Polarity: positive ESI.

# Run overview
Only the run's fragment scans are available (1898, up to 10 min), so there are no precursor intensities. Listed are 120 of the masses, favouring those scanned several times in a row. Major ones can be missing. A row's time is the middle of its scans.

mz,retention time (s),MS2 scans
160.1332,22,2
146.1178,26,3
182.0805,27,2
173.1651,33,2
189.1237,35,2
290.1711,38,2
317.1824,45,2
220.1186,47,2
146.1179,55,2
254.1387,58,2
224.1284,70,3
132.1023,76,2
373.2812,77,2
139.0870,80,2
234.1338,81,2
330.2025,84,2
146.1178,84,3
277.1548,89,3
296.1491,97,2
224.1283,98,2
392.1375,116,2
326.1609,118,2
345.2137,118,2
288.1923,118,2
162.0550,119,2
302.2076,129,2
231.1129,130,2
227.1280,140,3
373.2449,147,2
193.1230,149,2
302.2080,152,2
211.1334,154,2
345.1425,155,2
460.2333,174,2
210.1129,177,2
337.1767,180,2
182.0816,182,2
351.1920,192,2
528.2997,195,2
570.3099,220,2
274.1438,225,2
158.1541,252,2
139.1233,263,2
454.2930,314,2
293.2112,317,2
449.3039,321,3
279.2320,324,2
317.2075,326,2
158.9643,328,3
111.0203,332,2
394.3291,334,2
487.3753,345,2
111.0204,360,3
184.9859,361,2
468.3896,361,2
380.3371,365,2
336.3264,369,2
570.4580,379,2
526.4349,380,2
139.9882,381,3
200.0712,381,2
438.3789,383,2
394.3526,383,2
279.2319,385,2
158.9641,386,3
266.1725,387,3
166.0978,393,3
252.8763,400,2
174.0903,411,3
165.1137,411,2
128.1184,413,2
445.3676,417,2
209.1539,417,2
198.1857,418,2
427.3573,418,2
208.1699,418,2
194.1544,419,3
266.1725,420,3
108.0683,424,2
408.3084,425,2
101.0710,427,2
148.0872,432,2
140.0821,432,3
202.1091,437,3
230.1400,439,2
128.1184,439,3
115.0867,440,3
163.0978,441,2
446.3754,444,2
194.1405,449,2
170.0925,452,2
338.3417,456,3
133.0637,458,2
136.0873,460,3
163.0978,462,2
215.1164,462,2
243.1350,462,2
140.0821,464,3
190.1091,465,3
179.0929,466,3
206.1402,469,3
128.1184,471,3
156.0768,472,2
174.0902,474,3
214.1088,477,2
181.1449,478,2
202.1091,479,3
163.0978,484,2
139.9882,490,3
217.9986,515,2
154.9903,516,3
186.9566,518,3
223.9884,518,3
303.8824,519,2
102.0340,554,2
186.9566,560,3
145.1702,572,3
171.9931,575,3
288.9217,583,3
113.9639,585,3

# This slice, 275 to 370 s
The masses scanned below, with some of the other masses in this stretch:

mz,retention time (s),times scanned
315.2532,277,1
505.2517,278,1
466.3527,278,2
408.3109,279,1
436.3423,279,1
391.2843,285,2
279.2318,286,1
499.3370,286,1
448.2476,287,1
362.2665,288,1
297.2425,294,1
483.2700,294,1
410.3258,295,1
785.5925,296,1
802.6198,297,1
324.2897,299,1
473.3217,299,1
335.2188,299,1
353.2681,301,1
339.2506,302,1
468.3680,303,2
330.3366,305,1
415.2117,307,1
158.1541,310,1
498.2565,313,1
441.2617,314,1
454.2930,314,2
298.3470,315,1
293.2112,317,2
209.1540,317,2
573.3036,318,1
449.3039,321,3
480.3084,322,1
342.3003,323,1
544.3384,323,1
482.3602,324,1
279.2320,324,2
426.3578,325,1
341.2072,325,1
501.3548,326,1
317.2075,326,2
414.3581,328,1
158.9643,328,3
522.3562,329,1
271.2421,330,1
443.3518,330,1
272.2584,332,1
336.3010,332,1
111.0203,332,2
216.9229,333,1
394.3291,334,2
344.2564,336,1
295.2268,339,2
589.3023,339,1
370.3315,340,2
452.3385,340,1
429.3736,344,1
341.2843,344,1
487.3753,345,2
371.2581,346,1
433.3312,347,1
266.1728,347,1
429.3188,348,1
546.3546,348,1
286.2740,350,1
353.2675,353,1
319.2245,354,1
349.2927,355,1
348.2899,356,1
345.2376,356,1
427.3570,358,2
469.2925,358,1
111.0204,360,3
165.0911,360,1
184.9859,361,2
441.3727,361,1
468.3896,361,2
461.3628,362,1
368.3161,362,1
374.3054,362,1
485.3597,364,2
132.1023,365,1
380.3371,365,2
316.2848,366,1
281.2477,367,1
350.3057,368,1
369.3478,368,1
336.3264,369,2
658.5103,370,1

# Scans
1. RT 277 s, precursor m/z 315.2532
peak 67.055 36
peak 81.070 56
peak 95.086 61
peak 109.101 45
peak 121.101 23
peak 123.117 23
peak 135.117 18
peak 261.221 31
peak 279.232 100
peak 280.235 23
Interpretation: Likely formula C18H34O4 ([M+H]+, ion C18H35O4+).
Ranked candidates for C18H34O4 [M+H]+:
- 18-hydroxy-(9,10)-epoxy-octadecanoate, O=C(O)CCCCCCCC1OC1CCCCCCCCO 10%
- other 90%
Peak formulas, by exact mass:
- 279.232 = C18H31O2+
- 261.221 = C18H29O+
- 135.117 = C10H15+
- 123.117 = C9H15+
- 121.101 = C9H13+
- 109.101 = C8H13+
- 95.086 = C7H11+
- 81.070 = C6H9+
- 67.055 = C5H7+

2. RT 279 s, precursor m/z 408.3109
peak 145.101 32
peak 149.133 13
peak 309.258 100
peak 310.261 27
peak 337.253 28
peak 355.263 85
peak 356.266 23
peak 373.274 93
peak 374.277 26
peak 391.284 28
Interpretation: Level 3: C24H38O4 | [M+NH4]+ | 12-Ketolithocholic acid or isomer | CC(CCC(=O)O)C1CCC2C3CCC4CC(O)CCC4(C)C3CC(=O)C12C. Belongs to Lipids and lipid-like molecules / Steroids and steroid derivatives.
Peak formulas, by exact mass:
- 391.284 = C24H39O4+
- 373.274 = C24H37O3+
- 355.263 = C24H35O2+
- 337.253 = C24H33O+
- 309.258 = C23H33+
- 149.133 = C11H17+
- 145.101 = C11H13+

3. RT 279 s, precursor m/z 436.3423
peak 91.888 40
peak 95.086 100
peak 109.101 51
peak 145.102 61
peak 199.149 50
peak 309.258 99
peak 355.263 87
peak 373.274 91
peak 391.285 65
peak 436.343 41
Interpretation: The ion is C26H46NO4+. Likely class: Steroids and steroid derivatives.
Peak formulas, by exact mass:
- 436.343 = precursor
- 391.285 = C24H39O4+
- 373.274 = C24H37O3+
- 355.263 = C24H35O2+
- 309.258 = C23H33+
- 199.149 = C15H19+
- 145.102 = C11H13+
- 109.101 = C8H13+
- 95.086 = C7H11+

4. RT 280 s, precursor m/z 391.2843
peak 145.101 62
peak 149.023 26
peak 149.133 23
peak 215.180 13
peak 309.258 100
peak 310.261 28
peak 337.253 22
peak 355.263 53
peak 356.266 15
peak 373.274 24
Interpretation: C24H38O4, seen as [M+H]+. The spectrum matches 12-Ketolithocholic acid, CC(CCC(=O)O)C1CCC2C3CCC4CC(O)CCC4(C)C3CC(=O)C12C (MSI level 2). Belongs to Lipids and lipid-like molecules / Steroids and steroid derivatives.
Peak formulas, by exact mass:
- 373.274 = C24H37O3+
- 355.263 = C24H35O2+
- 337.253 = C24H33O+
- 309.258 = C23H33+
- 215.180 = C16H23+
- 149.133 = C11H17+
- 145.101 = C11H13+

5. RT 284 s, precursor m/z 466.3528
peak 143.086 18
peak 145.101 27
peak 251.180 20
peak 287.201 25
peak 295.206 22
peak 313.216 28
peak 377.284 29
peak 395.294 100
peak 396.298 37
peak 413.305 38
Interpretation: Likely formula C27H44O5 ([M+NH4]+, ion C27H48NO5+). Likely class: Steroids and steroid derivatives.
Ranked candidates for C27H44O5 [M+NH4]+:
- 3alpha,12alpha-Dihydroxy-7-oxo-5beta-cholestan-26-oic acid, CC(CCCC(C)C1CCC2C3C(=O)CC4CC(O)CCC4(C)C3CC(O)C12C)C(=O)O 15%
- CC1(C)CCC(C(C)(O)C2CCC3(O)C4=CCC5CC(O)C(O)CC5(C)C4CCC23C)O1 4%
- other 81%
Peak formulas, by exact mass:
- 413.305 = C27H41O3+
- 395.294 = C27H39O2+
- 377.284 = C27H37O+
- 251.180 = C19H23+
- 145.101 = C11H13+
- 143.086 = C11H11+

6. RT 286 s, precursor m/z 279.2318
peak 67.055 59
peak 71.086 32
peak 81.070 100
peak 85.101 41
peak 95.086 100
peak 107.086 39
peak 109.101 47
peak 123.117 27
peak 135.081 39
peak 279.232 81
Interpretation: The ion is C18H31O2+. Likely class: Fatty Acyls.
Peak formulas, by exact mass:
- 279.232 = precursor
- 135.081 = C9H11O+
- 123.117 = C9H15+
- 109.101 = C8H13+
- 107.086 = C8H11+
- 95.086 = C7H11+
- 85.101 = C6H13+
- 81.070 = C6H9+
- 71.086 = C5H11+
- 67.055 = C5H7+

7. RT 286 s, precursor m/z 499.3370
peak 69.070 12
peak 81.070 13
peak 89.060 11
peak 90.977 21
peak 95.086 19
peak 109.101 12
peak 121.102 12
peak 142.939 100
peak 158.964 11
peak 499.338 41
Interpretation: By mass alone: 121.102 C9H13+, 109.101 C8H13+, 95.086 C7H11+, 89.060 C4H9O2+, 81.070 C6H9+, 69.070 C5H9+. No confident formula. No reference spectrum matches.

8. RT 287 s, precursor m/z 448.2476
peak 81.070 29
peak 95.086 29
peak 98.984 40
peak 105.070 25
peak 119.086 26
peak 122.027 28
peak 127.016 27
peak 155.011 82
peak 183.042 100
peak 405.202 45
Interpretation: By mass alone: 119.086 C9H11+, 105.070 C8H9+, 95.086 C7H11+, 81.070 C6H9+. No confident formula. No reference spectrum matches.

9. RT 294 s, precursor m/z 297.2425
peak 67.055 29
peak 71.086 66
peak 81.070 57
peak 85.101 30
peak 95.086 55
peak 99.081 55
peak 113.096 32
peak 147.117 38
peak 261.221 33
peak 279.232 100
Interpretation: The ion is C18H33O3+.
Peak formulas, by exact mass:
- 279.232 = C18H31O2+
- 261.221 = C18H29O+
- 147.117 = C11H15+
- 113.096 = C7H13O+
- 99.081 = C6H11O+
- 95.086 = C7H11+
- 85.101 = C6H13+
- 81.070 = C6H9+
- 71.086 = C5H11+
- 67.055 = C5H7+

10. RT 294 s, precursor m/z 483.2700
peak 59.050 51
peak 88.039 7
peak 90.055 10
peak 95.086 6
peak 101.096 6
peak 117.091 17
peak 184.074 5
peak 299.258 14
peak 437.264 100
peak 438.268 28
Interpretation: The ion is best explained as C24H39N2O8+.
Peak formulas, by exact mass:
- 437.264 = C23H37N2O6+
- 299.258 = C18H35O3+
- 117.091 = C6H13O2+
- 101.096 = C6H13O+
- 95.086 = C7H11+
- 90.055 = C3H8NO2+
- 88.039 = C3H6NO2+
- 59.050 = C3H7O+

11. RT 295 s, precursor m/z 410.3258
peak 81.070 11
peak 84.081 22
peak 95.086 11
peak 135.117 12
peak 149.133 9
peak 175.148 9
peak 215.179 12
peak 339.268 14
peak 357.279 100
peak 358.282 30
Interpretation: The ion is C24H44NO4+. Likely class: Steroids and steroid derivatives.
Peak formulas, by exact mass:
- 357.279 = C24H37O2+
- 339.268 = C24H35O+
- 215.179 = C16H23+
- 175.148 = C13H19+
- 149.133 = C11H17+
- 135.117 = C10H15+
- 95.086 = C7H11+
- 81.070 = C6H9+

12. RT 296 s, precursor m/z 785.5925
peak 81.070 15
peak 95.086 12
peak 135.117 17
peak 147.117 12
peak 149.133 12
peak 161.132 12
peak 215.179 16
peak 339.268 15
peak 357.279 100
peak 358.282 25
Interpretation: The ion is C48H81O8+. Likely class: Steroids and steroid derivatives.
Peak formulas, by exact mass:
- 357.279 = C24H37O2+
- 339.268 = C24H35O+
- 215.179 = C16H23+
- 161.132 = C12H17+
- 149.133 = C11H17+
- 147.117 = C11H15+
- 135.117 = C10H15+
- 95.086 = C7H11+
- 81.070 = C6H9+

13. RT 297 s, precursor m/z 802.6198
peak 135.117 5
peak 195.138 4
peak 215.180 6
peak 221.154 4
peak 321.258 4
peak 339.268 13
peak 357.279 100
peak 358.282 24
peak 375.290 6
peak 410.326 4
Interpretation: The ion is C48H84NO8+. This ion alone may not settle the call.
Peak formulas, by exact mass:
- 410.326 = C24H44NO4+
- 375.290 = C24H39O3+
- 357.279 = C24H37O2+
- 339.268 = C24H35O+
- 321.258 = C24H33+
- 221.154 = C14H21O2+
- 215.180 = C16H23+
- 195.138 = C12H19O2+
- 135.117 = C10H15+

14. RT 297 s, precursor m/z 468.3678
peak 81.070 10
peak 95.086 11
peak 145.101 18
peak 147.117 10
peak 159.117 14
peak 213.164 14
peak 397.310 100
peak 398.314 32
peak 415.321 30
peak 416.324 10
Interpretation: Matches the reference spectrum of trihydroxycholestanoic acid. Formula C27H46O5, ion [M+NH4]+, structure CC(CCCC(C)C1CCC2C3C(O)CC4CC(O)CCC4(C)C3CC(O)C12C)C(=O)O. Class: Lipids and lipid-like molecules > Steroids and steroid derivatives.
Peak formulas, by exact mass:
- 415.321 = C27H43O3+
- 397.310 = C27H41O2+
- 213.164 = C16H21+
- 159.117 = C12H15+
- 147.117 = C11H15+
- 145.101 = C11H13+
- 95.086 = C7H11+
- 81.070 = C6H9+

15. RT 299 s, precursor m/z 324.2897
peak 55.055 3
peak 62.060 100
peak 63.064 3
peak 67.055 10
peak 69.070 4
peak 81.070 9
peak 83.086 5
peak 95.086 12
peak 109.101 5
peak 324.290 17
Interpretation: [M+H]+ of NAE 18:2, C20H37NO2.
Peak formulas, by exact mass:
- 324.290 = precursor
- 109.101 = C8H13+
- 95.086 = C7H11+
- 83.086 = C6H11+
- 81.070 = C6H9+
- 69.070 = C5H9+
- 67.055 = C5H7+
- 62.060 = C2H8NO+

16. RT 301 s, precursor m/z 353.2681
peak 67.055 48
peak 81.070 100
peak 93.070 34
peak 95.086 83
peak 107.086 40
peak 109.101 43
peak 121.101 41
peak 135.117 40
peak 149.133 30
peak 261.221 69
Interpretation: [M+H]+ of MG 18:3, C21H36O4.
Peak formulas, by exact mass:
- 261.221 = C18H29O+
- 149.133 = C11H17+
- 135.117 = C10H15+
- 121.101 = C9H13+
- 109.101 = C8H13+
- 107.086 = C8H11+
- 95.086 = C7H11+
- 93.070 = C7H9+
- 81.070 = C6H9+
- 67.055 = C5H7+

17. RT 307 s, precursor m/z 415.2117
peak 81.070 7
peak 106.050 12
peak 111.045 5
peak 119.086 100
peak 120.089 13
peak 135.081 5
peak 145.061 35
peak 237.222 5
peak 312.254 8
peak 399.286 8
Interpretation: The ion is C24H31O6+.
Peak formulas, by exact mass:
- 135.081 = C9H11O+
- 119.086 = C9H11+
- 111.045 = C6H7O2+
- 81.070 = C6H9+

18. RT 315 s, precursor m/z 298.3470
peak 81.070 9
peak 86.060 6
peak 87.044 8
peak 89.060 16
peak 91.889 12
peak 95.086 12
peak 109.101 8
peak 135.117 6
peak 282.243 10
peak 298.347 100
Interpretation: Ion formula probably C20H44N+.

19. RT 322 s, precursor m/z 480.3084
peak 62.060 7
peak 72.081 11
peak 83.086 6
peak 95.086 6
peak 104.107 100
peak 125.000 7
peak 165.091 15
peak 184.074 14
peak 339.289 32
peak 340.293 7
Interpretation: The ion is C23H47NO7P+. Likely class: Glycerophospholipids.
Peak formulas, by exact mass:
- 339.289 = C21H39O3+
- 184.074 = C5H15NO4P+
- 165.091 = C10H13O2+
- 125.000 = C2H6O4P+
- 104.107 = C5H14NO+
- 95.086 = C7H11+
- 83.086 = C6H11+
- 72.081 = C4H10N+
- 62.060 = C2H8NO+

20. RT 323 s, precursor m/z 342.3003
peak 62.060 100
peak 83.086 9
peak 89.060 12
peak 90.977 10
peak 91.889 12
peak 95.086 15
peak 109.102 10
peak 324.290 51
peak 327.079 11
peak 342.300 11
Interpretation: The ion is C20H40NO3+. Likely class: Organonitrogen compounds.
Peak formulas, by exact mass:
- 342.300 = precursor
- 324.290 = C20H38NO2+
- 109.102 = C8H13+
- 95.086 = C7H11+
- 83.086 = C6H11+
- 62.060 = C2H8NO+

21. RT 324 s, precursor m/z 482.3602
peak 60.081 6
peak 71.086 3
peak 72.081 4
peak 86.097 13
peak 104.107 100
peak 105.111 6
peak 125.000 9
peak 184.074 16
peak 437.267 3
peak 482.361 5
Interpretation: Lipid LPC O-16:0 (C24H52NO6P, [M+H]+), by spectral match. Belongs to ether lysophosphatidylcholine.
Peak formulas, by exact mass:
- 482.361 = precursor
- 184.074 = C5H15NO4P+
- 125.000 = C2H6O4P+
- 104.107 = C5H14NO+
- 86.097 = C5H12N+
- 60.081 = C3H10N+

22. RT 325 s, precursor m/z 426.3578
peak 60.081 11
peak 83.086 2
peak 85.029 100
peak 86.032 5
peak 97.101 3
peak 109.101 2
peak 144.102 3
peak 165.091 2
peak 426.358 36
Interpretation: The ion is C25H48NO4+. Likely class: Fatty Acyls.
Peak formulas, by exact mass:
- 426.358 = precursor
- 85.029 = C4H5O2+
- 60.081 = C3H10N+

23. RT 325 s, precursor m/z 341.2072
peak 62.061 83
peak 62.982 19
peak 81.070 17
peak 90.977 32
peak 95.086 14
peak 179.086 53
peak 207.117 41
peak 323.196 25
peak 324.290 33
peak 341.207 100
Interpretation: Ion formula probably C17H29N2O5+.
Peak formulas, by exact mass:
- 341.207 = precursor
- 323.196 = C17H27N2O4+
- 207.117 = C16H15+
- 179.086 = C14H11+
- 95.086 = C7H11+
- 81.070 = C6H9+
- 62.061 = C2H8NO+

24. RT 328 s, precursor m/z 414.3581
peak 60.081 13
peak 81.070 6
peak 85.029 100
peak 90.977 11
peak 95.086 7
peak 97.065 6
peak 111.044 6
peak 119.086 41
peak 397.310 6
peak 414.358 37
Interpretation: The ion is C24H48NO4+. Likely class: Fatty Acyls.
Peak formulas, by exact mass:
- 414.358 = precursor
- 119.086 = C9H11+
- 111.044 = C6H7O2+
- 97.065 = C6H9O+
- 95.086 = C7H11+
- 85.029 = C4H5O2+
- 81.070 = C6H9+
- 60.081 = C3H10N+

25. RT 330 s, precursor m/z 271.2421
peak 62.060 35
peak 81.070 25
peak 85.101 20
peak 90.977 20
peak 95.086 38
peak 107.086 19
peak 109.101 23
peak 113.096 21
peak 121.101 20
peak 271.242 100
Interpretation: The ion is C20H31+.
Peak formulas, by exact mass:
- 271.242 = precursor
- 121.101 = C9H13+
- 109.101 = C8H13+
- 107.086 = C8H11+
- 95.086 = C7H11+
- 85.101 = C6H13+
- 81.070 = C6H9+

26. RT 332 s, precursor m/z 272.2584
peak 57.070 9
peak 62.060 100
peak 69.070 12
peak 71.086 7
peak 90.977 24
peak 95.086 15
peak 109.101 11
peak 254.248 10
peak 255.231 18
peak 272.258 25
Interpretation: NAE 14:0, C16H33NO2, [M+H]+; N-acylethanolamine by its class-specific fragments.
Peak formulas, by exact mass:
- 272.258 = precursor
- 255.231 = C16H31O2+
- 254.248 = C16H32NO+
- 109.101 = C8H13+
- 95.086 = C7H11+
- 71.086 = C5H11+
- 69.070 = C5H9+
- 62.060 = C2H8NO+
- 57.070 = C4H9+

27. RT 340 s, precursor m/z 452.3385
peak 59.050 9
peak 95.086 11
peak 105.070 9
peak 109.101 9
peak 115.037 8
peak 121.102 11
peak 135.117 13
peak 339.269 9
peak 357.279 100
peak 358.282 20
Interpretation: Tentatively CC(=O)OC1CC2CC(O)CCC2(C)C2CCC3(C)C(C(C)CCC(=O)O)CCC3C12 or a related isomer (C26H42O5, [M+NH4]+). Likely class: Steroids and steroid derivatives.
Ranked candidates for C26H42O5 [M+NH4]+:
- CC(=O)OC1CC2CC(O)CCC2(C)C2CCC3(C)C(C(C)CCC(=O)O)CCC3C12 9%
- CC(=O)OC1CCC2(C)C3CCC4(C)C(C(C)CCC(=O)O)CCC4C3CCC2(O)C1 5%
- CC(=O)OC1CCC2(C)C(C1)CC(O)C1C2CCC2(C)C(C(C)CCC(=O)O)CCC12 4%
- CC(=O)OC1CCC2(C)C(C1)C(O)CC1C3CCC(C(C)CCC(=O)O)C3(C)CCC12 (in silico) 3%
- other 79%
Peak formulas, by exact mass:
- 357.279 = C24H37O2+
- 339.269 = C24H35O+
- 135.117 = C10H15+
- 121.102 = C9H13+
- 109.101 = C8H13+
- 105.070 = C8H9+
- 95.086 = C7H11+
- 59.050 = C3H7O+

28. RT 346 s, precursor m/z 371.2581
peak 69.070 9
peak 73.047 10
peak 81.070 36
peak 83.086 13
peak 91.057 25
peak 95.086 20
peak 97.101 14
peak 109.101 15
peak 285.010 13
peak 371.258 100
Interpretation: The ion is C24H35O3+.
Ranked candidates for C24H34O3 [M+H]+:
- 3-oxochola-4,6-dien-24-oate, CC(CCC(=O)O)C1CCC2C3C=CC4=CC(=O)CCC4(C)C3CCC12C 20%
- other 80%
Peak formulas, by exact mass:
- 371.258 = precursor
- 109.101 = C8H13+
- 97.101 = C7H13+
- 95.086 = C7H11+
- 83.086 = C6H11+
- 81.070 = C6H9+
- 69.070 = C5H9+

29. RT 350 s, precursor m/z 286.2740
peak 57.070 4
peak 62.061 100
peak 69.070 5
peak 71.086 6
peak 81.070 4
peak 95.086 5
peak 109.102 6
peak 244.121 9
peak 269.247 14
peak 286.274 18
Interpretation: Fragments are those of a N-acylethanolamine. Mass fits NAE 15:0, C17H35NO2, as [M+H]+.
Peak formulas, by exact mass:
- 286.274 = precursor
- 269.247 = C17H33O2+
- 109.102 = C8H13+
- 95.086 = C7H11+
- 81.070 = C6H9+
- 71.086 = C5H11+
- 69.070 = C5H9+
- 62.061 = C2H8NO+
- 57.070 = C4H9+

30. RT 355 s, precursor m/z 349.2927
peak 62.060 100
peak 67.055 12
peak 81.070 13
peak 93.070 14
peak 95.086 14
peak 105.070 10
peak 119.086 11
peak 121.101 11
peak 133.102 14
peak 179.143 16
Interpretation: The ion is C22H38NO2+. What was isolated is the M+1 isotope of that ion.

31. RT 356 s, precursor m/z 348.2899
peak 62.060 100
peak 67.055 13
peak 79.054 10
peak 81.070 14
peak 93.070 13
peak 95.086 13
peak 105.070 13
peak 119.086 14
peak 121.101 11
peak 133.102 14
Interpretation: Lipid: NAE 20:4 (C22H37NO2, [M+H]+). Double-bond position and branching are not determined.
Peak formulas, by exact mass:
- 133.102 = C10H13+
- 121.101 = C9H13+
- 119.086 = C9H11+
- 105.070 = C8H9+
- 95.086 = C7H11+
- 93.070 = C7H9+
- 81.070 = C6H9+
- 79.054 = C6H7+
- 67.055 = C5H7+
- 62.060 = C2H8NO+

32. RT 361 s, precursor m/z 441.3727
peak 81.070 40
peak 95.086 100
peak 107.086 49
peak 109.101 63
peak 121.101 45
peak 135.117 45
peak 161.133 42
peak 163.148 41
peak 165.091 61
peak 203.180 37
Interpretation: The ion is C30H49O2+. Likely class: Prenol lipids.
Peak formulas, by exact mass:
- 203.180 = C15H23+
- 165.091 = C10H13O2+
- 163.148 = C12H19+
- 161.133 = C12H17+
- 135.117 = C10H15+
- 121.101 = C9H13+
- 109.101 = C8H13+
- 107.086 = C8H11+
- 95.086 = C7H11+
- 81.070 = C6H9+

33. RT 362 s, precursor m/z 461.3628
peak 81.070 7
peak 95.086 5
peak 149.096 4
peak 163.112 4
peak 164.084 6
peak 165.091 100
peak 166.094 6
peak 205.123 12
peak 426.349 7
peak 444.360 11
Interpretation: The ion is C29H49O4+. Likely class: Prenol lipids.
Peak formulas, by exact mass:
- 444.360 = C29H48O3+•
- 205.123 = C13H17O2+
- 165.091 = C10H13O2+
- 149.096 = C10H13O+
- 95.086 = C7H11+
- 81.070 = C6H9+

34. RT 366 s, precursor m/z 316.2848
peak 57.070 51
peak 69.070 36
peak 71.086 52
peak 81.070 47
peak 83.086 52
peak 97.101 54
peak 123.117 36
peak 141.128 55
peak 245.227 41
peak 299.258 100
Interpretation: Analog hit: Nephromopsic acid | CCCCCCCCCCCCCC1OC(=O)C(C)C1C(=O)O | [M+NH4]+ | delta -27.9949 | -CO. Formula C18H34O3, [M+NH4]+. The link is tentative.
Peak formulas, by exact mass:
- 299.258 = C18H35O3+
- 245.227 = C18H29+
- 123.117 = C9H15+
- 97.101 = C7H13+
- 83.086 = C6H11+
- 81.070 = C6H9+
- 71.086 = C5H11+
- 69.070 = C5H9+
- 57.070 = C4H9+

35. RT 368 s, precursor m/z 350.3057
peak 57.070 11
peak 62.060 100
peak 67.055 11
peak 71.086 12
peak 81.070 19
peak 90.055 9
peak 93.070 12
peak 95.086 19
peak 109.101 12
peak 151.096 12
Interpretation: Level 3: NAE 20:3 | C22H39NO2 | [M+H]+.
Peak formulas, by exact mass:
- 109.101 = C8H13+
- 95.086 = C7H11+
- 93.070 = C7H9+
- 90.055 = C3H8NO2+
- 81.070 = C6H9+
- 71.086 = C5H11+
- 67.055 = C5H7+
- 62.060 = C2H8NO+
- 57.070 = C4H9+

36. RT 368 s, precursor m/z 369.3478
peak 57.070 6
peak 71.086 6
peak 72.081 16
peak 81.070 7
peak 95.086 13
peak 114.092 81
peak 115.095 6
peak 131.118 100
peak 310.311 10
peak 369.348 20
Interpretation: Tentatively CCCCCCCCCCCCCCCC(=O)NCCCCNC(C)=O or a related isomer (C22H44N2O2, [M+H]+). This structure is predicted, not taken from a compound database.
Peak formulas, by exact mass:
- 369.348 = precursor
- 310.311 = C20H40NO+
- 131.118 = C6H15N2O+
- 114.092 = C6H12NO+
- 95.086 = C7H11+
- 81.070 = C6H9+
- 72.081 = C4H10N+
- 71.086 = C5H11+
- 57.070 = C4H9+

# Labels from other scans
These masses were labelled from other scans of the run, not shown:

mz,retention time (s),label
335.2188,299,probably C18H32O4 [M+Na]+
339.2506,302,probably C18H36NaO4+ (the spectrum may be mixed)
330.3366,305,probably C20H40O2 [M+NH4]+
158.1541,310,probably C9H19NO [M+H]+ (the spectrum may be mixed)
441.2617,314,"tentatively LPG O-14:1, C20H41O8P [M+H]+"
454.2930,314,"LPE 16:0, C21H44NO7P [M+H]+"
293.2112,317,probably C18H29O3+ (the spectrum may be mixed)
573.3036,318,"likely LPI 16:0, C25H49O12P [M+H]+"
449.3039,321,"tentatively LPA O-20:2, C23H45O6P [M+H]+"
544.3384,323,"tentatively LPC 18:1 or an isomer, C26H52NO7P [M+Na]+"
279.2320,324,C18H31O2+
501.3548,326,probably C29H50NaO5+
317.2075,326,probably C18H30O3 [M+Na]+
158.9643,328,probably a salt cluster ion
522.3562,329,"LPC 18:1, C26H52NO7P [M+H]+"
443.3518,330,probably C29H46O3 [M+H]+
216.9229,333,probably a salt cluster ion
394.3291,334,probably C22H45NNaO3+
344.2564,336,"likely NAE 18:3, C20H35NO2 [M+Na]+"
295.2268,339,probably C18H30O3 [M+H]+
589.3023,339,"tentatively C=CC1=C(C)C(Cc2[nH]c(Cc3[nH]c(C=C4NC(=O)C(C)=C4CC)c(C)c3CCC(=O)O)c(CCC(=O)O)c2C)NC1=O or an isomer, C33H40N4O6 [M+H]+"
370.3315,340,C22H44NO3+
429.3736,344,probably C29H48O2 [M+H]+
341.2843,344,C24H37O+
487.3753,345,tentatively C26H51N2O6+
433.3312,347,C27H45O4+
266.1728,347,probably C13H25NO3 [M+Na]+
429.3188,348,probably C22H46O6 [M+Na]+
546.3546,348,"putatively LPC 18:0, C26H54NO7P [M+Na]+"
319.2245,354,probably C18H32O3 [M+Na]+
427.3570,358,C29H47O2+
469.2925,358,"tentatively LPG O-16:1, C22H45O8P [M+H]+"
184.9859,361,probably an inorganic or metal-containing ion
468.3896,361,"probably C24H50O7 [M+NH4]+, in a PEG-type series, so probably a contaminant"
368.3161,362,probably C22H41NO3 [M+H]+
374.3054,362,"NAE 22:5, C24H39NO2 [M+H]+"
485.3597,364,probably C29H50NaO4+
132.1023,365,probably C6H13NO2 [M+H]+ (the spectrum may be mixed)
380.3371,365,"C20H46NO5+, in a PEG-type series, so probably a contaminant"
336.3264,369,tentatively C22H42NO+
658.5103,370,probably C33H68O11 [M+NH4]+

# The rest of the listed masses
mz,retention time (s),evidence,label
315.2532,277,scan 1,probably C18H34O4 [M+H]+
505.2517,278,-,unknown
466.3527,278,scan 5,probably C27H44O5 [M+NH4]+
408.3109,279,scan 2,"tentatively 12-Ketolithocholic acid or an isomer, C24H38O4 [M+NH4]+"
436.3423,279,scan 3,C26H46NO4+
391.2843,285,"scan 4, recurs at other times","putatively 12-Ketolithocholic acid, C24H38O4 [M+H]+ (perhaps background, or a peak's tail)"
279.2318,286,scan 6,C18H31O2+
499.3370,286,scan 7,unknown
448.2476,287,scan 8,unknown
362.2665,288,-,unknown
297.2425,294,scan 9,C18H33O3+
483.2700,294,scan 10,C24H39N2O8+
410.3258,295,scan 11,C24H44NO4+
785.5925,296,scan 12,C48H81O8+
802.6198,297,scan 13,probably C48H84NO8+
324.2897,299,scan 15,"NAE 18:2, C20H37NO2 [M+H]+"
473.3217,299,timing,probably [M+Na]+ of the molecule that gives 468.3680 (putatively trihydroxycholestanoic acid)
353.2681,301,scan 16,"MG 18:3, C21H36O4 [M+H]+"
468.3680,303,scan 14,"putatively trihydroxycholestanoic acid, C27H46O5 [M+NH4]+"
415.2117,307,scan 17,C24H31O6+
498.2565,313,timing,probably [M+2Na-H]+ of the molecule that gives 454.2930 (LPE 16:0)
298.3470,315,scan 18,tentatively C20H44N+
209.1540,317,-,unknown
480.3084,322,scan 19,C23H47NO7P+
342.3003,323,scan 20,C20H40NO3+
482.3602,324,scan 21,"putatively LPC O-16:0, C24H52NO6P [M+H]+"
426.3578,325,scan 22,C25H48NO4+
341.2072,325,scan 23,tentatively C17H29N2O5+
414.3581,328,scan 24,C24H48NO4+
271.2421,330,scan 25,C20H31+
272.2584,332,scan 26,"NAE 14:0, C16H33NO2 [M+H]+"
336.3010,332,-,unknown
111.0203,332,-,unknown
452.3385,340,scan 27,"tentatively CC(=O)OC1CC2CC(O)CCC2(C)C2CCC3(C)C(C(C)CCC(=O)O)CCC3C12 or an isomer, C26H42O5 [M+NH4]+"
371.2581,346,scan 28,C24H35O3+
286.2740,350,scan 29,"NAE 15:0, C17H35NO2 [M+H]+"
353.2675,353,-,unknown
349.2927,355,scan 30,perhaps an isotope peak of C22H38NO2+
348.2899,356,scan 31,"NAE 20:4, C22H37NO2 [M+H]+"
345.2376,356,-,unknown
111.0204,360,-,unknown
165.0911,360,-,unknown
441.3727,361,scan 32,C30H49O2+
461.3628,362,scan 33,C29H49O4+
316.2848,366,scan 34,probably C18H34O3 [M+NH4]+
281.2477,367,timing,probably [M+H-H2O]+ of the molecule that gives 316.2848 (C18H34O3)
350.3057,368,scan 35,"NAE 20:3, C22H39NO2 [M+H]+"
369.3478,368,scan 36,"tentatively CCCCCCCCCCCCCCCC(=O)NCCCCNC(C)=O or an isomer, C22H44N2O2 [M+H]+"

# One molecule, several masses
- At 303 s, 2 masses probably come from one molecule, putatively trihydroxycholestanoic acid (C27H46O5): 468.3680 [M+NH4]+ and 473.3217 [M+Na]+.
- At 314 s, 2 masses probably come from one molecule, LPE 16:0 (C21H44NO7P): 454.2930 [M+H]+ and 498.2565 [M+2Na-H]+.
- At 366 s, 2 masses probably come from one molecule, C18H34O3: 316.2848 [M+NH4]+ and 281.2477 [M+H-H2O]+.